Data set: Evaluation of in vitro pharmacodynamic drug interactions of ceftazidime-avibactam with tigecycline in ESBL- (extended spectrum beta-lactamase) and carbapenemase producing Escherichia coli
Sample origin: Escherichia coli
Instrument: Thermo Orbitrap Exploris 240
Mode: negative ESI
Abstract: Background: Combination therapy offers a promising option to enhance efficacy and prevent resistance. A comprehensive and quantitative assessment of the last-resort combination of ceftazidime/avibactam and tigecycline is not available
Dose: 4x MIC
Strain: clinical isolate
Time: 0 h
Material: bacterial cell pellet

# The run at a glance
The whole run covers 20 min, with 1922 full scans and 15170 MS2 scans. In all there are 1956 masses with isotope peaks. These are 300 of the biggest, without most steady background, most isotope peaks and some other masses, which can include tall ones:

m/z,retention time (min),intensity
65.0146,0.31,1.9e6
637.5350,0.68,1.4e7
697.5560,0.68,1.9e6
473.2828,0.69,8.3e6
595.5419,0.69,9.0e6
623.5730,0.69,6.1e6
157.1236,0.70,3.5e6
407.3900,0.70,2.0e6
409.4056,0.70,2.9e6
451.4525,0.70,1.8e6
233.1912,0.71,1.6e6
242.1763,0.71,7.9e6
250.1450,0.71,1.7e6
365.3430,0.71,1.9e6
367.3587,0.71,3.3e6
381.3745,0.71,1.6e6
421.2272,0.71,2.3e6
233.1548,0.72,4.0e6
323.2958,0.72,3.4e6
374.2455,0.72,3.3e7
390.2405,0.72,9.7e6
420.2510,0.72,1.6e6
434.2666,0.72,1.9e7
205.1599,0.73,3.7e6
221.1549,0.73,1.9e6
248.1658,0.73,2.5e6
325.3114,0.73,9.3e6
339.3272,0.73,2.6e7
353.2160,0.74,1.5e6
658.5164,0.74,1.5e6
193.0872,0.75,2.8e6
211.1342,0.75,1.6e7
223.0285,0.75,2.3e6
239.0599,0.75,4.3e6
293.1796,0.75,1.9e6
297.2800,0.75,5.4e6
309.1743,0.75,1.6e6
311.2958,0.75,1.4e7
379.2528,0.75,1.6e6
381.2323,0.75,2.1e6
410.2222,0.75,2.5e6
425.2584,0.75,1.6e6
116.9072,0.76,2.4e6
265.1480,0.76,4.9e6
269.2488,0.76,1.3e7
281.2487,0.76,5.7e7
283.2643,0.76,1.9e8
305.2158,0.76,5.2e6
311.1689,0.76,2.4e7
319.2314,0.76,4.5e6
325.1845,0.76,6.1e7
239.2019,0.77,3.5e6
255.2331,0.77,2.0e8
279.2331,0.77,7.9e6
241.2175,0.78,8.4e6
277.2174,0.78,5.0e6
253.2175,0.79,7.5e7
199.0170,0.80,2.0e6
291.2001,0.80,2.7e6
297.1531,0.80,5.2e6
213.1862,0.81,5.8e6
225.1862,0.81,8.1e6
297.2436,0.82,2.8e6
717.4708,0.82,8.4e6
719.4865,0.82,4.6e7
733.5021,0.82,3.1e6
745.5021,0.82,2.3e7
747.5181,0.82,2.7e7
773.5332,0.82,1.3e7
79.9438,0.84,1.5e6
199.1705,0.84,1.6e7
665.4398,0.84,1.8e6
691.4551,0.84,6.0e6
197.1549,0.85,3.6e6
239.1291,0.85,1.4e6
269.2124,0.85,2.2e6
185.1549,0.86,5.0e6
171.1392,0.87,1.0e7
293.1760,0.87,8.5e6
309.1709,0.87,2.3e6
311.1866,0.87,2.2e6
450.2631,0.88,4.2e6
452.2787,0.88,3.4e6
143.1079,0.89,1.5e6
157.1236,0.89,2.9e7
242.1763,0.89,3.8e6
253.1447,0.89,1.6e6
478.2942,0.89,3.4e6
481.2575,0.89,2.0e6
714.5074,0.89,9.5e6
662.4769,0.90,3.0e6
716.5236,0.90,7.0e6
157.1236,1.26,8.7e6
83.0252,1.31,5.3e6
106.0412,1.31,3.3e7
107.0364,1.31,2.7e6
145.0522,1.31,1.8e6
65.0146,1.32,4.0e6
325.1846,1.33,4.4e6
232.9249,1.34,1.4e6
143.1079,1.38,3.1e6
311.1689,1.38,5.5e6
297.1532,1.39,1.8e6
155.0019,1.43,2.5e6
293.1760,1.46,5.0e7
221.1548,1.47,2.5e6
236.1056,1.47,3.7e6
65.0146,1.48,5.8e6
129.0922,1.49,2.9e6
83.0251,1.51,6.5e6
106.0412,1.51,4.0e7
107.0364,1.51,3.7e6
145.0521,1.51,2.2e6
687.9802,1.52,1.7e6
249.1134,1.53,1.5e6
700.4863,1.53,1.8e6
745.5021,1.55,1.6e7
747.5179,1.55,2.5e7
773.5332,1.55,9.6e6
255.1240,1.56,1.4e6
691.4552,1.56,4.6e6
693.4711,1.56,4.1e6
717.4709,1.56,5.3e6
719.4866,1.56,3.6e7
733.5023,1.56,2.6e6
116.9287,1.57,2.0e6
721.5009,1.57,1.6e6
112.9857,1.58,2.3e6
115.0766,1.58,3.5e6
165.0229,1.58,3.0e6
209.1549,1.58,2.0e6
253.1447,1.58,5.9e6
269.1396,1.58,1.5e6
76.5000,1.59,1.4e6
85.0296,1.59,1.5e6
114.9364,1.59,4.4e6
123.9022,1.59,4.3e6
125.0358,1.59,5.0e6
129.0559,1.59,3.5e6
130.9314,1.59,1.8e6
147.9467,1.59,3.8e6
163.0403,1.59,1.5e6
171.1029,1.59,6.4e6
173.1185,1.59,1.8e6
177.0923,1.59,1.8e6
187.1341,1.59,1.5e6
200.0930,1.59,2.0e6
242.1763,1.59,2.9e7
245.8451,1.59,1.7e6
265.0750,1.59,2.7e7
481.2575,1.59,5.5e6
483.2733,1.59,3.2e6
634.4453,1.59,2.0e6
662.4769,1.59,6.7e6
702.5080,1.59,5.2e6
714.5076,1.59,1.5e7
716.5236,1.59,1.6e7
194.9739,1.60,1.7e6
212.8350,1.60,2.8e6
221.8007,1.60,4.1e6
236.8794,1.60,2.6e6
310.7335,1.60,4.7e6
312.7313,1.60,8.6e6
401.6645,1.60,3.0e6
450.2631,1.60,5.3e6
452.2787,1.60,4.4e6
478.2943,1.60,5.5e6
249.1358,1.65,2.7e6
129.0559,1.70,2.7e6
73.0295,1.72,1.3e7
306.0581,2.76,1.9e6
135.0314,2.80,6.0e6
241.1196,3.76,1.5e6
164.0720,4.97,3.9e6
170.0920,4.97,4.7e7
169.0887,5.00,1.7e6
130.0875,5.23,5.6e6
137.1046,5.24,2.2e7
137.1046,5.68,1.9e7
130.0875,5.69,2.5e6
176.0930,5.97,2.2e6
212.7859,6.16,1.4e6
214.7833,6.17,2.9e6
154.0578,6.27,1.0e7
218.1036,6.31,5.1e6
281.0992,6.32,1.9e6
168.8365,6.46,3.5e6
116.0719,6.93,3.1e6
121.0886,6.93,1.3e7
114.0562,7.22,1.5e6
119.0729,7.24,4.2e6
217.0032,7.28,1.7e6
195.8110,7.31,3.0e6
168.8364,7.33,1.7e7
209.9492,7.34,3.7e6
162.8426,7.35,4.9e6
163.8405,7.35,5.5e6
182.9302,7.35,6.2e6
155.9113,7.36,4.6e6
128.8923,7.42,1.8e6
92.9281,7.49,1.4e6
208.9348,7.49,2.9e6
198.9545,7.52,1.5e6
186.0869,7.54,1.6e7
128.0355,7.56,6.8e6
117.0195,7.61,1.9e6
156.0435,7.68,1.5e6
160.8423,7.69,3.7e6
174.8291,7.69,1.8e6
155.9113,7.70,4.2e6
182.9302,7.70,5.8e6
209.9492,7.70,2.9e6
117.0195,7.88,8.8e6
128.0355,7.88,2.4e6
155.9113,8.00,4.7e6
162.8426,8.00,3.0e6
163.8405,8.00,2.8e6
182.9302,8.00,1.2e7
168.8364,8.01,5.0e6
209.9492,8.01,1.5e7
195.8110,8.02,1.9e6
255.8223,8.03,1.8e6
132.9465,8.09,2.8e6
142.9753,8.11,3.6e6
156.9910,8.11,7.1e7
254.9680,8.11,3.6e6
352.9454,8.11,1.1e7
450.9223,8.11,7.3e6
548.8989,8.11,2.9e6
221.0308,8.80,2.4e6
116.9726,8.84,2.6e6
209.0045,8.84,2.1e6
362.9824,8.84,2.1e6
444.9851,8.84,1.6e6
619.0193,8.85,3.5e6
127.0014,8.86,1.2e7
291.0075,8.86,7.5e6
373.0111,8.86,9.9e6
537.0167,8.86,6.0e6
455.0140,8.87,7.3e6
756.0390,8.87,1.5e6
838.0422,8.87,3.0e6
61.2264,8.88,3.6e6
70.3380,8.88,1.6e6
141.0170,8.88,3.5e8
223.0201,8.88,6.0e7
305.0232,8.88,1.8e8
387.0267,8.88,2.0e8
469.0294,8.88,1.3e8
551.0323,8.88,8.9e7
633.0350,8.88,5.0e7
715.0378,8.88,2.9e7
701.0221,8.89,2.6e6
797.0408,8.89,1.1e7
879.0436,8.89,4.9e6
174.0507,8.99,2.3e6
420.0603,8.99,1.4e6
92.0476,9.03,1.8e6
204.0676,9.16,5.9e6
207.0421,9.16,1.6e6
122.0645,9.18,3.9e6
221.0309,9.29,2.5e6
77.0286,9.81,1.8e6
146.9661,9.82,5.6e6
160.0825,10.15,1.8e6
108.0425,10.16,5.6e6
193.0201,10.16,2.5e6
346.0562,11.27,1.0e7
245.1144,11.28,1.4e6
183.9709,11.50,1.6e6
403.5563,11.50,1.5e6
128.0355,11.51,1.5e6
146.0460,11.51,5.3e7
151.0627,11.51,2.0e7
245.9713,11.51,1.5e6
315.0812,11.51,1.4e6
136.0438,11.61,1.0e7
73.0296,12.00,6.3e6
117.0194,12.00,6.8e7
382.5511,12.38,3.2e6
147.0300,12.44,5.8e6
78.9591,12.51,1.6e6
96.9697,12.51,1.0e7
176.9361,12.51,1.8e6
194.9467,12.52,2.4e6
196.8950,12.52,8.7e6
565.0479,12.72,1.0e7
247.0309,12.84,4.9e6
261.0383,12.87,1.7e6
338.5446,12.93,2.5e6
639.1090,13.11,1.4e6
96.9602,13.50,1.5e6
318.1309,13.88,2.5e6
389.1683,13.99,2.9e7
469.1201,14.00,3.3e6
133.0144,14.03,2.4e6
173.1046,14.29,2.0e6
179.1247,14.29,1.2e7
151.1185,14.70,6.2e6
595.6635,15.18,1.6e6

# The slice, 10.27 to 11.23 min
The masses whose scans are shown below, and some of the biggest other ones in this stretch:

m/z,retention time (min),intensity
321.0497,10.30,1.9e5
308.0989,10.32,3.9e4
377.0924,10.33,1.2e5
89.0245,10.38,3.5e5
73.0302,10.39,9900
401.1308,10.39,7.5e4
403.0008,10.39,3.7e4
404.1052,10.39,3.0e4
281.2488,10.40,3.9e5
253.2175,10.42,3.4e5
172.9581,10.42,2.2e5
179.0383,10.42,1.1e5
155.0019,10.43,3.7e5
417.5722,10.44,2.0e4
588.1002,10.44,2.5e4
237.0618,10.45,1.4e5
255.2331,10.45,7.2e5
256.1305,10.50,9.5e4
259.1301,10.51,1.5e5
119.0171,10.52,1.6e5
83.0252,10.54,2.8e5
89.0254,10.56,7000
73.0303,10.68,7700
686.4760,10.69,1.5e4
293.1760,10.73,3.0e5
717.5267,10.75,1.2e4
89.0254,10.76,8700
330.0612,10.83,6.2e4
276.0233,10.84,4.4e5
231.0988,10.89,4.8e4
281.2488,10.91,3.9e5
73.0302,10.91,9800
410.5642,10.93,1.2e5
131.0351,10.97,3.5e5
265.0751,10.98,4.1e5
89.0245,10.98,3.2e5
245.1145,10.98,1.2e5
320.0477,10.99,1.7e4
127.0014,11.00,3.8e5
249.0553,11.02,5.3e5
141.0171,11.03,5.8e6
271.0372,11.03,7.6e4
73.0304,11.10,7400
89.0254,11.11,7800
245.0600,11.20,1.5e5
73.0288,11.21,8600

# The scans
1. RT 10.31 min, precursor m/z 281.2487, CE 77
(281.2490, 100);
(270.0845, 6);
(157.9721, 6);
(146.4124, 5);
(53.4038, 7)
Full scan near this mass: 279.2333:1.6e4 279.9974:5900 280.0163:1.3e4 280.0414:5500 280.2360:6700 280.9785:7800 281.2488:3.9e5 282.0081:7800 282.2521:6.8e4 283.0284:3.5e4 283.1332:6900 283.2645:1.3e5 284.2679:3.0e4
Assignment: Composition C18H33O2-; not identified further. This scan alone may not settle the call.

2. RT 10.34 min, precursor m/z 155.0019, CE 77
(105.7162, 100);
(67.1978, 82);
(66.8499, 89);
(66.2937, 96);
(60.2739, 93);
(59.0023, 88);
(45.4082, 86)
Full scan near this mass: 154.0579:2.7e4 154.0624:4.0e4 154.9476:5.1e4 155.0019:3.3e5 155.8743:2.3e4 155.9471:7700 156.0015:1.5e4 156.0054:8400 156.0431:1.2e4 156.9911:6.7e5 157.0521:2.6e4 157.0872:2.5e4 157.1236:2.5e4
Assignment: Ion formula probably C3H7O5S-. This scan alone may not settle the call. Some main peaks are unassigned, so the spectrum may be mixed.

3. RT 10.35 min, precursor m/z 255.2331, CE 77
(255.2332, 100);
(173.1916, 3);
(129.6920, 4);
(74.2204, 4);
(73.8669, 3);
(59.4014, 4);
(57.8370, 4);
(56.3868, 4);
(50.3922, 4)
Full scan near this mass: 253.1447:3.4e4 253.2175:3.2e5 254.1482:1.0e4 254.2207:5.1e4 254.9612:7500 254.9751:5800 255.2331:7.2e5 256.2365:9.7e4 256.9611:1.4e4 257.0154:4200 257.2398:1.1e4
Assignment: Composition C16H31O2-; not identified further. This scan alone may not settle the call.

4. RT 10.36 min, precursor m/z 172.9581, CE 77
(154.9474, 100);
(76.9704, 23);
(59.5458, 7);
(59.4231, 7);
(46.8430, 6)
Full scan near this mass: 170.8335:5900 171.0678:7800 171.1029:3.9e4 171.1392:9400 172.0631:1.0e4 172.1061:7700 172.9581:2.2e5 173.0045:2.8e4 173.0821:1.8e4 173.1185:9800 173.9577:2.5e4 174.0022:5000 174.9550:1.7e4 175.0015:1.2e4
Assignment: Composition C2H5O5S2-; not identified further. This scan alone may not settle the call. Estimated probability 0.92.
Peak assignments:
- m/z 76.9704 CHO2S- (loss of CH4O3S)
- m/z 154.9474 C2H3O4S2- (loss of H2O)

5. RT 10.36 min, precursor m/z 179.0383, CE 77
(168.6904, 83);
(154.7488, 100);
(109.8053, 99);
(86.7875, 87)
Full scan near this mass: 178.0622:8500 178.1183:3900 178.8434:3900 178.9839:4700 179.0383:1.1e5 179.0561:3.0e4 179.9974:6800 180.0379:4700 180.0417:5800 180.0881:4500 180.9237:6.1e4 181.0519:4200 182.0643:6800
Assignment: Ion formula probably C6H11O4S-. This scan alone may not settle the call. Some main peaks are unassigned, so the spectrum may be mixed.

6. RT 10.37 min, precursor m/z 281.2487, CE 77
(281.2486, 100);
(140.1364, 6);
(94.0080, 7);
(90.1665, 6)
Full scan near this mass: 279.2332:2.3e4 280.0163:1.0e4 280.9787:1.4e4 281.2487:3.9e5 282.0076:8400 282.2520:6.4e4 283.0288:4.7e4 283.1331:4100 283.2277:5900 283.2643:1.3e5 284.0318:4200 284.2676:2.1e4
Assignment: Composition C18H33O2-; not identified further. This scan alone may not settle the call.

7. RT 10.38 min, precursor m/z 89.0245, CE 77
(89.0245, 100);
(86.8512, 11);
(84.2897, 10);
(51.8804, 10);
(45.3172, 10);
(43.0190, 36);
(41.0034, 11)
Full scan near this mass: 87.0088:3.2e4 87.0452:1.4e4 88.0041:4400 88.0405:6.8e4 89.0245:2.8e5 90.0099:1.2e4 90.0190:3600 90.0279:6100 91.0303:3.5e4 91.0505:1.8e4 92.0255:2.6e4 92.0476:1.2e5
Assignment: Composition C3H5O3-; not identified further. Estimated probability 1.00.
Peak assignments:
- m/z 41.0034 C2HO- (loss of CH4O2)
- m/z 43.0190 C2H3O- (loss of CH2O2)
- m/z 89.0245 C3H5O3- (precursor)

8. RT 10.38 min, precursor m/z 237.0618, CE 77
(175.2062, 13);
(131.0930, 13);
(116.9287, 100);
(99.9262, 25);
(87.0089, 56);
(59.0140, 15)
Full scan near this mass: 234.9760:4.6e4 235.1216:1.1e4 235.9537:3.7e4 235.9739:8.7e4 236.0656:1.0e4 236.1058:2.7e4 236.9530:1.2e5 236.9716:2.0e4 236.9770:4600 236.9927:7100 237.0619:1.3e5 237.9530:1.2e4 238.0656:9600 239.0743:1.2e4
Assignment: Ion formula probably C8H13O8-. Some main peaks are unassigned, so the spectrum may be mixed. The spectrum may be mixed.

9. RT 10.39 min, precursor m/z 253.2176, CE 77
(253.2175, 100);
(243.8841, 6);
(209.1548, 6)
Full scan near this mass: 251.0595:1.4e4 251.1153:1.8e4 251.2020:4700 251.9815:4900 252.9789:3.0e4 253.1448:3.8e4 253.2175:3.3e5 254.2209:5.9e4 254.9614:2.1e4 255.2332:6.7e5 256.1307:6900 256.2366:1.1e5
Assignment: Composition C16H29O2-; not identified further. This scan alone may not settle the call.

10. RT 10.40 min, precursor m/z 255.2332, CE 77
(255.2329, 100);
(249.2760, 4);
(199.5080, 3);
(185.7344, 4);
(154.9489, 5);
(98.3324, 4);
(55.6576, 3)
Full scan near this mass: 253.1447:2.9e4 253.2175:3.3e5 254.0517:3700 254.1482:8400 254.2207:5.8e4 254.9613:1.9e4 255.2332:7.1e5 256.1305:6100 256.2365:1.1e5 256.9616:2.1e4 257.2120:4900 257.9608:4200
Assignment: Composition C16H31O2-; not identified further. This scan alone may not settle the call.

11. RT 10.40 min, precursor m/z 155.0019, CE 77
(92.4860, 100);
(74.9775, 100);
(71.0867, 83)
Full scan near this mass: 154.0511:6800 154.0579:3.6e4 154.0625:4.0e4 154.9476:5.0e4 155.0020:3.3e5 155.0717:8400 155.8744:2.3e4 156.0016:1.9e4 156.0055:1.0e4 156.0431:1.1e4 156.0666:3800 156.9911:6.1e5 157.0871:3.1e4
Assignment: Ion formula probably C3H7O5S-. This scan alone may not settle the call.

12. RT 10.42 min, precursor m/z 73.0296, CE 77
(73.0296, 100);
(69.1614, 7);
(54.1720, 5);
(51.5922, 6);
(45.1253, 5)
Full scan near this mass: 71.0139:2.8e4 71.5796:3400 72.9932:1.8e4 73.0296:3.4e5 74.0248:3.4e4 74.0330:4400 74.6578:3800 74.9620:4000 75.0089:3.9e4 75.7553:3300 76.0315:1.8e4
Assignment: Composition C3H5O2-; not identified further. This scan alone may not settle the call.

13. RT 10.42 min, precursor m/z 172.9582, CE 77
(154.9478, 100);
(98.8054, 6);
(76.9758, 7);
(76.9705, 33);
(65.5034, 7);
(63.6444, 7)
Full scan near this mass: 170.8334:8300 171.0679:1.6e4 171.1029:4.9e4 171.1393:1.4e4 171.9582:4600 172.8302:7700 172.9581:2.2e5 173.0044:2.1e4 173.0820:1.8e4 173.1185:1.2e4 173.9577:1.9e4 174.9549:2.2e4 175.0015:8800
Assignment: Composition C2H5O5S2-; not identified further. This scan alone may not settle the call. Estimated probability 0.92.
Peak assignments:
- m/z 76.9705 CHO2S- (loss of CH4O3S)
- m/z 154.9478 C2H3O4S2- (loss of H2O)

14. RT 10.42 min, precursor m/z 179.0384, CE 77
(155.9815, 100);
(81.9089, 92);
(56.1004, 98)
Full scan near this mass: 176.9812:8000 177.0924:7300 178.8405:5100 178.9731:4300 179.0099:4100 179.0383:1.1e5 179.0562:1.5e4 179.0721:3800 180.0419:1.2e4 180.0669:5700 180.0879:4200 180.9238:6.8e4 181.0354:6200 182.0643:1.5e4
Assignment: Ion formula probably C6H11O4S-. This scan alone may not settle the call. Some main peaks are unassigned, so the spectrum may be mixed.

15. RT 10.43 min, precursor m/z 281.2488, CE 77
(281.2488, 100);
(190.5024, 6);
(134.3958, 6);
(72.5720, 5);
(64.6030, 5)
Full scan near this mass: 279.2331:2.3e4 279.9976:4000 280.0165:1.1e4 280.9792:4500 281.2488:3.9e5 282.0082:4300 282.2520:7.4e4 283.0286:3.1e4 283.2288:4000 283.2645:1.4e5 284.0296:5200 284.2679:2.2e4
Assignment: Composition C18H33O2-; not identified further. This scan alone may not settle the call.

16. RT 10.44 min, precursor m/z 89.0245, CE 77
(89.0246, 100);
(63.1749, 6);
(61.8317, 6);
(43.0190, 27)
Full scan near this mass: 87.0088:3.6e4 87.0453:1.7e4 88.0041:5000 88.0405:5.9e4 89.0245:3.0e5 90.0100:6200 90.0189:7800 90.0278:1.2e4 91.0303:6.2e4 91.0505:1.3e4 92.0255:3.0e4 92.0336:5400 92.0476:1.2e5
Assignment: Composition C3H5O3-; not identified further. This scan alone may not settle the call. Estimated probability 0.98.
Peak assignments:
- m/z 43.0190 C2H3O- (loss of CH2O2)
- m/z 89.0246 C3H5O3- (precursor)

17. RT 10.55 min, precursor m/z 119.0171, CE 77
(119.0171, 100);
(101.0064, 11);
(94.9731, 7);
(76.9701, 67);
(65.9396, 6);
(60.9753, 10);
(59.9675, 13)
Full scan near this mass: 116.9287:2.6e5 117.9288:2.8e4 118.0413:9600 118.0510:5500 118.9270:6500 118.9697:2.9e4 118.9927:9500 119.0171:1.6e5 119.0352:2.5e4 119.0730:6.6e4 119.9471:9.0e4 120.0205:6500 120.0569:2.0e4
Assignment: Ion formula probably C4H7O2S-. Estimated probability 0.51.
Peak assignments:
- m/z 60.9753 CHOS- (loss of C3H6O)
- m/z 76.9701 CHO2S- (loss of C3H6)
- m/z 101.0064 C4H5OS- (loss of H2O)
- m/z 119.0171 C4H7O2S- (precursor)

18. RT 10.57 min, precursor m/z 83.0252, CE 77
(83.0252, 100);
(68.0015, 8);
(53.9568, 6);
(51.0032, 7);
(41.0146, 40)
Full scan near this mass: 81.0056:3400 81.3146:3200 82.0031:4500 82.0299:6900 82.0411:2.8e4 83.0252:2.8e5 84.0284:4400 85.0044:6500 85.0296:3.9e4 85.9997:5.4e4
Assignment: Likely formula C3H4N2O ([M-H]-, ion C3H3N2O-). Estimated probability 0.95.
Ranked candidates for C3H4N2O [M-H]-:
- N-cyanoacetamide, CC(=O)NC#N, p=0.35
- other, p=0.65
Peak assignments:
- m/z 68.0015 C2N2O-•
- m/z 83.0252 C3H3N2O- (precursor)

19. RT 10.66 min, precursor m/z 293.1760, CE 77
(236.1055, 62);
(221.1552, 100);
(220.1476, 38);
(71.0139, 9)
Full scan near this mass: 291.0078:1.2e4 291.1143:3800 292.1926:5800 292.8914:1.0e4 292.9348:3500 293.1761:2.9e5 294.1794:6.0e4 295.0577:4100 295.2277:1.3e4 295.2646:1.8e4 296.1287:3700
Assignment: Likely formula C17H26O4 ([M-H]-, ion C17H25O4-). Estimated probability 0.99.
Ranked candidates for C17H26O4 [M-H]-:
- CC(C)(C)C1=CC(O)(CCC(=O)O)C=C(C(C)(C)C)C1=O, p=0.37
- CCOC(=O)C1=CC(O)(C(C)(C)C)C(=O)C(C(C)(C)C)=C1, p=0.04
- (3,5-ditert-butyl-4-hydroxyphenyl) 3-hydroxypropanoate, CC(C)(C)c1cc(OC(=O)CCO)cc(C(C)(C)C)c1O, p=0.04
- other, p=0.55
Peak assignments:
- m/z 71.0139 C3H3O2-
- m/z 220.1476 C14H20O2-•
- m/z 221.1552 C14H21O2- (loss of C3H4O2)
- m/z 236.1055 C13H16O4-•

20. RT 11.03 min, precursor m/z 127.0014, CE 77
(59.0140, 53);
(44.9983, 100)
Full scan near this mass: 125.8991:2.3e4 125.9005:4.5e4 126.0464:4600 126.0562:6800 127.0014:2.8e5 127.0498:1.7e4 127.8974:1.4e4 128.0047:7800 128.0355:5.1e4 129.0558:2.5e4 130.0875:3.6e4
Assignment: Likely salt cluster ion: C3H4O4Na-. Estimated probability 0.97.

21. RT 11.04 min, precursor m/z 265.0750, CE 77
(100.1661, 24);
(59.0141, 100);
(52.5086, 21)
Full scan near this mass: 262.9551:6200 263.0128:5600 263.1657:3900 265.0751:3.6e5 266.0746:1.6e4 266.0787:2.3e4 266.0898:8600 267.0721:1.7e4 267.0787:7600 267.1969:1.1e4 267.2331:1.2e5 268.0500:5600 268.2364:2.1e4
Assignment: Composition C10H17O6S-; not identified further. This scan alone may not settle the call. Estimated probability 0.92.
Peak assignments:
- m/z 59.0141 C2H3O2-

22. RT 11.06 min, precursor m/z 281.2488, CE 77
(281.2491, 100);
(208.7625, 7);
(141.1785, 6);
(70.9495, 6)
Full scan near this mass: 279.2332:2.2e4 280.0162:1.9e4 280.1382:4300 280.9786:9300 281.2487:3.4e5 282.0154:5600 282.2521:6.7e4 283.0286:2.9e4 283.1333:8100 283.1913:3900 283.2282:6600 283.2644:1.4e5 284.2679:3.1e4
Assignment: Composition C18H33O2-; not identified further.

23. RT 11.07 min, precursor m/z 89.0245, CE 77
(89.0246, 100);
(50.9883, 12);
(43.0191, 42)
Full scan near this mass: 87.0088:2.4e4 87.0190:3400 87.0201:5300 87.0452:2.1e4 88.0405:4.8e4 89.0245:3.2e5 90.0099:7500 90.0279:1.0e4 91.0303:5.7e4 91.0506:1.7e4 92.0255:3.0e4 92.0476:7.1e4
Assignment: Composition C3H5O3-; not identified further. This scan alone may not settle the call. Estimated probability 0.98.
Peak assignments:
- m/z 43.0191 C2H3O- (loss of CH2O2)
- m/z 89.0246 C3H5O3- (precursor)

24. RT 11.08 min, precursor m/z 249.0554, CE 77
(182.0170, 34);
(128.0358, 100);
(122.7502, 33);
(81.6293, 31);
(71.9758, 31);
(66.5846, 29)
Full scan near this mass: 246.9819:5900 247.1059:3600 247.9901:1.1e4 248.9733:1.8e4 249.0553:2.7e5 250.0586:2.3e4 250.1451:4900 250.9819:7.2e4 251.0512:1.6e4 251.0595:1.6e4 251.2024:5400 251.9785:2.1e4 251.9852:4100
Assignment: Tentatively gamma-Glutamylcysteine, NC(CCC(=O)NC(CS)C(=O)O)C(=O)O or a related isomer (C8H14N2O5S, [M-H]-).

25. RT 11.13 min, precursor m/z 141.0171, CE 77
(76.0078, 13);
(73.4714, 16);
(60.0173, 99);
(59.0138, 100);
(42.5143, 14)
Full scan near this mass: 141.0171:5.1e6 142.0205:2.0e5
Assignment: Ion formula probably C4H6NaO4-. Another ion of the same compound would help confirm this. Some main peaks are unassigned, so the spectrum may be mixed.

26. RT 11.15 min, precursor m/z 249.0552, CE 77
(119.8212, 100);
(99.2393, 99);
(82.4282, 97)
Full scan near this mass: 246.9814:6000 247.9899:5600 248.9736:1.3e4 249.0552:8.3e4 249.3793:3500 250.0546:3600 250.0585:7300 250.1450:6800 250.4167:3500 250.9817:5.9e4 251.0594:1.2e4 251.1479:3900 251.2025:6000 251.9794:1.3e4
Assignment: Composition C8H13N2O5S-; not identified further. This scan alone may not settle the call. Some main peaks are unassigned, so the spectrum may be mixed.

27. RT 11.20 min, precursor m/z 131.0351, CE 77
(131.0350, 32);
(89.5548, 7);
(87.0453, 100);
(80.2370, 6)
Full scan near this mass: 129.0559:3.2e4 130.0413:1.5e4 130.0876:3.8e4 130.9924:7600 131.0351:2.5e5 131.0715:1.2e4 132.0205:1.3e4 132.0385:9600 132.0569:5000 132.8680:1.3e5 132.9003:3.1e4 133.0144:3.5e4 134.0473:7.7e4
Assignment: Composition C5H7O4-; not identified further. This scan alone may not settle the call. Estimated probability 0.98.
Peak assignments:
- m/z 87.0453 C4H7O2- (loss of CO2)
- m/z 131.0350 C5H7O4- (precursor)

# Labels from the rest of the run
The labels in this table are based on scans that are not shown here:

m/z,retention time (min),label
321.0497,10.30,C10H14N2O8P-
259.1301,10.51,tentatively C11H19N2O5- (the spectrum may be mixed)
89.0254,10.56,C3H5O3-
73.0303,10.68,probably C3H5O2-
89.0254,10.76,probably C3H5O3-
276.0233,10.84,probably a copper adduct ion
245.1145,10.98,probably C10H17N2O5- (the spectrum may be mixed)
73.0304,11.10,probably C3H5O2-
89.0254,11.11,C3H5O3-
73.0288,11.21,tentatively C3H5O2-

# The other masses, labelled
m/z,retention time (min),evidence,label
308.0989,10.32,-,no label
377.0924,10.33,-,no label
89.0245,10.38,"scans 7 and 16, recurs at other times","C3H5O3- (perhaps background, or a peak's tail)"
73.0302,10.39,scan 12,probably C3H5O2-
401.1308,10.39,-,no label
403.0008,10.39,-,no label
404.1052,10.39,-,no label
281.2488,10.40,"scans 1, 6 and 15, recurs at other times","probably C18H33O2- (perhaps background, or a peak's tail)"
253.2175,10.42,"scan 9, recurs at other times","probably C16H29O2- (perhaps background, or a peak's tail)"
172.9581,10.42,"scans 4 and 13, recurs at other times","probably C2H5O5S2- (perhaps background, or a peak's tail)"
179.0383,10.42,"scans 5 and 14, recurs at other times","tentatively C6H11O4S- (the spectrum may be mixed) (perhaps background, or a peak's tail)"
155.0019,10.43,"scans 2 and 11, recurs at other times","tentatively C3H7O5S- (the spectrum may be mixed) (perhaps background, or a peak's tail)"
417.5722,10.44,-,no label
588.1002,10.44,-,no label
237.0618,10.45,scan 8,tentatively C8H13O8- (the spectrum may be mixed)
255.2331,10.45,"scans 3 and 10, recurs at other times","probably C16H31O2- (perhaps background, or a peak's tail)"
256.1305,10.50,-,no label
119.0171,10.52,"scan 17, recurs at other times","tentatively C4H7O2S- (perhaps background, or a peak's tail)"
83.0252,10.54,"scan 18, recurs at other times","probably C3H4N2O [M-H]- (perhaps background, or a peak's tail)"
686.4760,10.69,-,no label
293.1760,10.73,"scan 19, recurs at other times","probably C17H26O4 [M-H]- (perhaps background, or a peak's tail)"
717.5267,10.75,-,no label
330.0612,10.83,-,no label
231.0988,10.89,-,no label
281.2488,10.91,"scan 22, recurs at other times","probably C18H33O2- (perhaps background, or a peak's tail)"
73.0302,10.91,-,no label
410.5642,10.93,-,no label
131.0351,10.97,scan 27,probably C5H7O4-
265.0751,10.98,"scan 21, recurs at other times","probably C10H17O6S- (perhaps background, or a peak's tail)"
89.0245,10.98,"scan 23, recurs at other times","probably C3H5O3- (perhaps background, or a peak's tail)"
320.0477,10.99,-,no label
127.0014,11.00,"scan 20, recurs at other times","probably a salt cluster ion (perhaps background, or a peak's tail)"
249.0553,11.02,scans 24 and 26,"tentatively gamma-Glutamylcysteine or an isomer, C8H14N2O5S [M-H]-"
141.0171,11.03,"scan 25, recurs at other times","tentatively C4H6NaO4- (the spectrum may be mixed) (perhaps background, or a peak's tail)"
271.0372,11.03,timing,probably [M+Na-2H]- of the molecule that gives 249.0553 (tentatively gamma-Glutamylcysteine or an isomer)
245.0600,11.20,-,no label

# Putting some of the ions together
- At 11.02 min, 2 masses probably come from one molecule, tentatively gamma-Glutamylcysteine or an isomer (C8H14N2O5S): 249.0553 [M-H]- and 271.0372 [M+Na-2H]-.